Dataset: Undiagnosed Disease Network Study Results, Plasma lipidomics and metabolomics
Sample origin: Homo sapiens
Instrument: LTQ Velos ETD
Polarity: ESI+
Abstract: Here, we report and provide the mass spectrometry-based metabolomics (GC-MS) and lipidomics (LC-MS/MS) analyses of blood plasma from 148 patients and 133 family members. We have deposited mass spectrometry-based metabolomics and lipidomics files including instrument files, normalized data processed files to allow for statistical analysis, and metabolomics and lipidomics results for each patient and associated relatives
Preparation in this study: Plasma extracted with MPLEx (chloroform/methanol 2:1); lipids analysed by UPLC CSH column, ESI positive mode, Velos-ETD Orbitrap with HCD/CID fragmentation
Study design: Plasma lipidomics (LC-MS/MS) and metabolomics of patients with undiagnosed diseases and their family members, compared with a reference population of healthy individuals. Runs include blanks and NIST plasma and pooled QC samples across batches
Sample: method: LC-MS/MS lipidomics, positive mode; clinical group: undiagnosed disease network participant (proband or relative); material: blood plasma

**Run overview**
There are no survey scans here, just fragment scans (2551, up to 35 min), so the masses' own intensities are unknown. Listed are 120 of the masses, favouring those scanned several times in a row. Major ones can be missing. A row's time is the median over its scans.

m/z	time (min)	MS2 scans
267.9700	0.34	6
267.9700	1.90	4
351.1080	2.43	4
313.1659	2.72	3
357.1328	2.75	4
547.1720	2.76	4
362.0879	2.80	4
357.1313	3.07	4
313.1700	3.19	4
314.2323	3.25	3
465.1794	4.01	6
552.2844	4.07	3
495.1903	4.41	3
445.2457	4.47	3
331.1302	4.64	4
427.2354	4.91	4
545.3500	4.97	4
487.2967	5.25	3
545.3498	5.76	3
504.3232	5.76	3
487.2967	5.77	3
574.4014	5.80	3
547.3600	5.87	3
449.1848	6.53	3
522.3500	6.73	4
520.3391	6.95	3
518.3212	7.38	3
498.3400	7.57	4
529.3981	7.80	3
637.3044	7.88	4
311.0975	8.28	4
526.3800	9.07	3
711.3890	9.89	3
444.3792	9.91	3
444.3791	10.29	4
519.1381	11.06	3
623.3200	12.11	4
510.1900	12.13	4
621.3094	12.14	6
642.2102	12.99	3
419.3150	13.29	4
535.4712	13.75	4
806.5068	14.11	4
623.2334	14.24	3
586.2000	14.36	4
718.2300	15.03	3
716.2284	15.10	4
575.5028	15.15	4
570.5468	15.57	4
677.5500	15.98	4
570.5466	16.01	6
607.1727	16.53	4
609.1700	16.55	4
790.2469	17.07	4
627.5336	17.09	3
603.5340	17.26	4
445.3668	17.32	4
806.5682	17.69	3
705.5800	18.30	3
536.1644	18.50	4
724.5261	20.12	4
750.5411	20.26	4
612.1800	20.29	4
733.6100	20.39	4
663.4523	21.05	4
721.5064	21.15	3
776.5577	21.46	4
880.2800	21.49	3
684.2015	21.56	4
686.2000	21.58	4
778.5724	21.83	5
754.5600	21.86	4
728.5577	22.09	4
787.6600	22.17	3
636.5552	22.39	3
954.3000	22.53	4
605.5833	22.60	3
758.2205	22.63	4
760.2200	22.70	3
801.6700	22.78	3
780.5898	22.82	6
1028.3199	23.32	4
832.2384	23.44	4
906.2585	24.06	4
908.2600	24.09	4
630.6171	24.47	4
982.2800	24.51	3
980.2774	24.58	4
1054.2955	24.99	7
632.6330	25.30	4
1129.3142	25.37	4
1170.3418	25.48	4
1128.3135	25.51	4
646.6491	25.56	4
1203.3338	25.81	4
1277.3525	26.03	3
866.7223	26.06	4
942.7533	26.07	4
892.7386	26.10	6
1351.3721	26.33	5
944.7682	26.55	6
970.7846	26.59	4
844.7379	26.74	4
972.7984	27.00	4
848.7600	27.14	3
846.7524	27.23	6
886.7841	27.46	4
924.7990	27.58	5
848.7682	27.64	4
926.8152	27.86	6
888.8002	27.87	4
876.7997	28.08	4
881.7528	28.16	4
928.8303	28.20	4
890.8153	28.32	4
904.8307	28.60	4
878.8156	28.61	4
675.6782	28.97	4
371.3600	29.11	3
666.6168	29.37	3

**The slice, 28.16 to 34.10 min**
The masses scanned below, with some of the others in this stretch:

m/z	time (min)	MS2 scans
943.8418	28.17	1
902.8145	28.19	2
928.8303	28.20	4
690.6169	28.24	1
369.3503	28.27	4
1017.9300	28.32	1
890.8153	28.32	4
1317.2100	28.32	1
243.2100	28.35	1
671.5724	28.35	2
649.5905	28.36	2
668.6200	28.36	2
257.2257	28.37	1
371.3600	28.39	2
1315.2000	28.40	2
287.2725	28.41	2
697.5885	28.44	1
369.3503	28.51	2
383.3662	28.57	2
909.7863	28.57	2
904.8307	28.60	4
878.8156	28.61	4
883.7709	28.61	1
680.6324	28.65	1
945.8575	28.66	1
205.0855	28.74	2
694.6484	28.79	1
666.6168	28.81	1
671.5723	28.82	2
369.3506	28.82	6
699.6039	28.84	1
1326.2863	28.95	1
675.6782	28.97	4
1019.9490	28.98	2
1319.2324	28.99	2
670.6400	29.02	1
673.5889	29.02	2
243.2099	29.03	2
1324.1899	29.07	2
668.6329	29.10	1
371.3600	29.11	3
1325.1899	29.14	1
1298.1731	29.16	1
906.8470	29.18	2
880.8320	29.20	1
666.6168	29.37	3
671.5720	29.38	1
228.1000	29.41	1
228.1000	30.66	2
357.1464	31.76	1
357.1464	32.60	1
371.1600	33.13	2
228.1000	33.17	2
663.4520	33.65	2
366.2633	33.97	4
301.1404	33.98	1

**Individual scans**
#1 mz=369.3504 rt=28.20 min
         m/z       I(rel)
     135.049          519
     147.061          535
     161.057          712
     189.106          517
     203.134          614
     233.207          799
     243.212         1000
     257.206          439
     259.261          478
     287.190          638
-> Ion formula probably C27H45+. A better scan would help confirm this. Much of the strong signal is not assigned to this ion.

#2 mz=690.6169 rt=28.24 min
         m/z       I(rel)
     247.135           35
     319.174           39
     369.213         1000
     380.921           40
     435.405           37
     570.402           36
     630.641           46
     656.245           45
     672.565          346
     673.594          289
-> Ion formula probably C47H80NO2+. Much of the strong signal is not assigned to this ion.

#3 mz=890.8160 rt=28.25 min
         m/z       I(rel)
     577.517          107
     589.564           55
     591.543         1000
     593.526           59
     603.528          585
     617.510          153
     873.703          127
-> The ion is C56H108NO6+.

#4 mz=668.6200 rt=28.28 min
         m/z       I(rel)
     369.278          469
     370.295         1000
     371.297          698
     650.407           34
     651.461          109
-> Ion formula probably C41H82NO5+. A better scan would help confirm this. Much of the strong signal is not assigned to this ion.

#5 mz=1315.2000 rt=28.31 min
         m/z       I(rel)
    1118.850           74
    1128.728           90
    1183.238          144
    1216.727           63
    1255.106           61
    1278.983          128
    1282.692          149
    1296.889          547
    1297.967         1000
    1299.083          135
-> The ion is C90H156NO4+. This ion alone may not settle the call. Much of the strong signal is not assigned to this ion.

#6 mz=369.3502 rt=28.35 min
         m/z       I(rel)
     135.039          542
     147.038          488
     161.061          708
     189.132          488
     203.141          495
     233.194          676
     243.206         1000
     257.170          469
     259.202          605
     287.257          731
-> Ion formula probably C27H45+. A better scan would help confirm this. Much of the strong signal is not assigned to this ion.

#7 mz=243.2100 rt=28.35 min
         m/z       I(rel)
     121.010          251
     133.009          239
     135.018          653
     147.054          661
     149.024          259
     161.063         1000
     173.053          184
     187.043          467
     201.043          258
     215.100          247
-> The ion is C18H27+. A better scan would help confirm this. Much of the strong signal is not assigned to this ion.

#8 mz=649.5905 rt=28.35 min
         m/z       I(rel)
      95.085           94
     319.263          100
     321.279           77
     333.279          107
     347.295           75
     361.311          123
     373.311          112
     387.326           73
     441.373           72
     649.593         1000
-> Tentatively the lipid CE 18:2 (C45H76O2, [M+H]+). Estimated probability 0.51.

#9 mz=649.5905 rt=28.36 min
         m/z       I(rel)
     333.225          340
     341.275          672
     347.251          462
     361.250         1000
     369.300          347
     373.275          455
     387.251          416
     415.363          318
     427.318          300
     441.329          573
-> Ion formula probably C45H77O2+. A better scan would help confirm this. Much of the strong signal is not assigned to this ion.

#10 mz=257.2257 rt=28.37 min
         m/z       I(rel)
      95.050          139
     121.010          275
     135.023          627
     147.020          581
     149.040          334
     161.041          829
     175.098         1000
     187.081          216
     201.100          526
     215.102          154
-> The ion is C19H29+. A better scan would help confirm this. Much of the strong signal is not assigned to this ion.

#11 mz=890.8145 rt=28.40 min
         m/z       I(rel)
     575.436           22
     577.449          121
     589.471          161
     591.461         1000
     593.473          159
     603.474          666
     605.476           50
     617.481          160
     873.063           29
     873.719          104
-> Ion formula probably C56H108NO6+. A better scan would help confirm this. Much of the strong signal is not assigned to this ion.

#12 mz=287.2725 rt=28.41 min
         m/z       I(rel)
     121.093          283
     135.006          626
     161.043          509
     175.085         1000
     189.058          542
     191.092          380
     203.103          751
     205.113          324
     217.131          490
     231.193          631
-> The ion is C21H35+. A better scan would help confirm this. Much of the strong signal is not assigned to this ion.

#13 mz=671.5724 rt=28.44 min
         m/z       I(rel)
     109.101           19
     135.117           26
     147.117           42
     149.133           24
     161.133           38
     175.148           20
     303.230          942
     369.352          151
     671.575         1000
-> Appears at about the same time as scan 8, and together they fit one molecule, C45H76O2, as [M+H]+ there and [M+Na]+ here. Tentatively the lipid CE 18:2 (C45H76O2, [M+Na]+). Estimated probability 0.58.

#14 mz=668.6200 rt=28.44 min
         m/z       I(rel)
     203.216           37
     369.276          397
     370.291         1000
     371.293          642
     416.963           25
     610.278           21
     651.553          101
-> Ion formula probably C41H82NO5+. A better scan would help confirm this. Much of the strong signal is not assigned to this ion.

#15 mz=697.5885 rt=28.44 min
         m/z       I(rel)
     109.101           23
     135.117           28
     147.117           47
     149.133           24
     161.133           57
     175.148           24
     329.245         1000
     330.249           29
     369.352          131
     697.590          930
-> Ion C47H78NaO2+, likely [M+Na]+ of C47H78O2; structure open. Estimated probability 0.95. Class: Steroids and steroid derivatives.

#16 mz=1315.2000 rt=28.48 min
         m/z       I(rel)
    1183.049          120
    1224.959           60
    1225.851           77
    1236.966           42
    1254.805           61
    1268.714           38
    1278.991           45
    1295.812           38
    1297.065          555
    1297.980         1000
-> Ion formula probably C90H156NO4+. This ion alone may not settle the call. Much of the strong signal is not assigned to this ion.

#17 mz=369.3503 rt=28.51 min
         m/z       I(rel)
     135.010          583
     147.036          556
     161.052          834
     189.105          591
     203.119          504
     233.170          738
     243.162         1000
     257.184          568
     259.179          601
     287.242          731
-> The ion is C27H45+. A better scan would help confirm this. Much of the strong signal is not assigned to this ion.

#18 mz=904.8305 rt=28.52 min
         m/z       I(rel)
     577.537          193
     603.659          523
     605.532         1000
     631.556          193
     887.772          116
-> Ion formula probably C57H110NO6+. A better scan would help confirm this.

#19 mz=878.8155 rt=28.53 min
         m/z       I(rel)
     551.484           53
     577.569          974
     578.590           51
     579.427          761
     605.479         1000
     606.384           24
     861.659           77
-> Ion formula probably C55H108NO6+. Much of the strong signal is not assigned to this ion.

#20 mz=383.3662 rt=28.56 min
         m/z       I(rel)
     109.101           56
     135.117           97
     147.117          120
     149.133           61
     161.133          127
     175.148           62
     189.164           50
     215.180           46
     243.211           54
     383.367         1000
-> The ion is C28H47+. Estimated probability 1.00.

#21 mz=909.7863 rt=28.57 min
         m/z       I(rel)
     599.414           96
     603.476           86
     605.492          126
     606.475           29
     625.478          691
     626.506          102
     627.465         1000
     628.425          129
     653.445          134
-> The ion is C57H106NaO6+. A better scan would help confirm this.

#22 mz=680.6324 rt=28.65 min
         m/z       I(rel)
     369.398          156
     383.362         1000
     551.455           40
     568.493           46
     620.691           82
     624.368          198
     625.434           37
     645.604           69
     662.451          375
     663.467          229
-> Ion formula probably C46H82NO2+. Much of the strong signal is not assigned to this ion.

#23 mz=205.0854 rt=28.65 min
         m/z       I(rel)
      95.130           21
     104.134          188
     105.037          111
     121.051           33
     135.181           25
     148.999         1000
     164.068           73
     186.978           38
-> The ion is C12H13O3+. A better scan would help confirm this. Much of the strong signal is not assigned to this ion.

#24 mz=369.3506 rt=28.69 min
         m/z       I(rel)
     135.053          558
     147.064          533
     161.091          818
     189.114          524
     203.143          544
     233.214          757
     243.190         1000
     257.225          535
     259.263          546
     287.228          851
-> The ion is C27H45+. A better scan would help confirm this. Much of the strong signal is not assigned to this ion.

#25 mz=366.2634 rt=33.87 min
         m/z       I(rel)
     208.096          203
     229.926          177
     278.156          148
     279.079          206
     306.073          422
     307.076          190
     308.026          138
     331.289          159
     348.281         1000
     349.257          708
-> Ion formula probably C21H36NO4+. Much of the strong signal is not assigned to this ion.

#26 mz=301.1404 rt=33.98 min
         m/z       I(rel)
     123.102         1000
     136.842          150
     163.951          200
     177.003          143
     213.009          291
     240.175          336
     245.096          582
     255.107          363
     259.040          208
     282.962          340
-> Ion formula probably C16H22NaO4+. A better scan would help confirm this.

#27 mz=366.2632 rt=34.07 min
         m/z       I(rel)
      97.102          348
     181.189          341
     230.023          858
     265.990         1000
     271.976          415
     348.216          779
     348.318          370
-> Ion formula probably C21H36NO4+. A better scan would help confirm this.

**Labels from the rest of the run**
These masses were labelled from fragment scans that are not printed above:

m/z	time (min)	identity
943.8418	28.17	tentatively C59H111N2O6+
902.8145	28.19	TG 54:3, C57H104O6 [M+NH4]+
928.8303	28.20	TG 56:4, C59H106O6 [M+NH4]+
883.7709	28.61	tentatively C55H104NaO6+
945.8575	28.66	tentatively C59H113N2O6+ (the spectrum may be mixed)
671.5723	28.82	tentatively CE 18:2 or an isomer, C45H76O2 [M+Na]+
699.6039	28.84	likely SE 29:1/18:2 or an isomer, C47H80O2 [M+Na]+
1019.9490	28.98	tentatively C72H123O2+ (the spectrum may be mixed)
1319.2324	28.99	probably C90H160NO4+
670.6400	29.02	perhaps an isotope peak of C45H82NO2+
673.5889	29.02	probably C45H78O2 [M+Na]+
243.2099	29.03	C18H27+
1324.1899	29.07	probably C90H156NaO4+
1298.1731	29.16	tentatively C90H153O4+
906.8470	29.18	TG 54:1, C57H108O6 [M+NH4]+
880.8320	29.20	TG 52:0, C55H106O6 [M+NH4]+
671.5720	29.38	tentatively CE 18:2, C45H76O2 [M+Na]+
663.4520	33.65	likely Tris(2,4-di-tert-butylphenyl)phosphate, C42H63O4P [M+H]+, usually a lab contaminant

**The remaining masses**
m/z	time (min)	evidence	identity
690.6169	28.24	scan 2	tentatively C47H80NO2+ (the spectrum may be mixed)
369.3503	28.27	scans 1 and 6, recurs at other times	tentatively C27H45+ (the spectrum may be mixed) (perhaps background, or a peak's tail)
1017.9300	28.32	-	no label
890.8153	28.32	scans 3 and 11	probably C56H108NO6+
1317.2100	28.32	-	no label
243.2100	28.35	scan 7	probably C18H27+ (the spectrum may be mixed)
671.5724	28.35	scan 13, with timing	probably [M+Na]+ of the molecule that gives 649.5905 (tentatively CE 18:2)
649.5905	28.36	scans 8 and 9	tentatively CE 18:2, C45H76O2 [M+H]+
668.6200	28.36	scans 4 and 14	tentatively C41H82NO5+ (the spectrum may be mixed)
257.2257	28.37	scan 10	probably C19H29+ (the spectrum may be mixed)
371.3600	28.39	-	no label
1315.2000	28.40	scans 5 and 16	probably C90H156NO4+ (the spectrum may be mixed)
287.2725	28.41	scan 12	probably C21H35+ (the spectrum may be mixed)
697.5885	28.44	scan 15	probably C47H78O2 [M+Na]+
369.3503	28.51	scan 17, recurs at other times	probably C27H45+ (the spectrum may be mixed) (perhaps background, or a peak's tail)
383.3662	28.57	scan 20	C28H47+
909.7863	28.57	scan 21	probably C57H106NaO6+
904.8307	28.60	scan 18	tentatively C57H110NO6+
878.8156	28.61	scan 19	tentatively C55H108NO6+ (the spectrum may be mixed)
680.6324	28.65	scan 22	tentatively C46H82NO2+ (the spectrum may be mixed)
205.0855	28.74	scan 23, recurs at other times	probably C12H13O3+ (the spectrum may be mixed) (perhaps background, or a peak's tail)
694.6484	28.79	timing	probably [M+NH4]+ of the molecule that gives 699.6039 (likely SE 29:1/18:2 or an isomer)
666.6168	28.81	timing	probably [M+NH4]+ of the molecule that gives 671.5723 (tentatively CE 18:2 or an isomer)
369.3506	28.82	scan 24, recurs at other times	probably C27H45+ (the spectrum may be mixed) (perhaps background, or a peak's tail)
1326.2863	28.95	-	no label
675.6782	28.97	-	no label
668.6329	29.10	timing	probably [M+NH4]+ of the molecule that gives 673.5889 (C45H78O2)
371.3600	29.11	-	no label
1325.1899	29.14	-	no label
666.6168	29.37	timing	probably [M+NH4]+ of the molecule that gives 671.5720 (tentatively CE 18:2)
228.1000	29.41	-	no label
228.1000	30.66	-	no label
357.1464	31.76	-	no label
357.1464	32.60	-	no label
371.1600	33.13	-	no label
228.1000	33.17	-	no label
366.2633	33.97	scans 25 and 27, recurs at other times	tentatively C21H36NO4+ (the spectrum may be mixed) (perhaps background, or a peak's tail)
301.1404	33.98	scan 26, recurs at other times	tentatively C16H22NaO4+ (perhaps background, or a peak's tail)

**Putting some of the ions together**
- At 28.36 min, 2 masses probably come from one molecule, tentatively CE 18:2 (C45H76O2): 649.5905 [M+H]+ and 671.5724 [M+Na]+.
- At 28.82 min, 2 masses probably come from one molecule, tentatively CE 18:2 or an isomer (C45H76O2): 671.5723 [M+Na]+ and 666.6168 [M+NH4]+.
- At 28.84 min, 2 masses probably come from one molecule, likely SE 29:1/18:2 or an isomer (C47H80O2): 699.6039 [M+Na]+ and 694.6484 [M+NH4]+.
- At 29.02 min, 2 masses probably come from one molecule, C45H78O2: 673.5889 [M+Na]+ and 668.6329 [M+NH4]+.
- At 29.38 min, 2 masses probably come from one molecule, tentatively CE 18:2 (C45H76O2): 671.5720 [M+Na]+ and 666.6168 [M+NH4]+.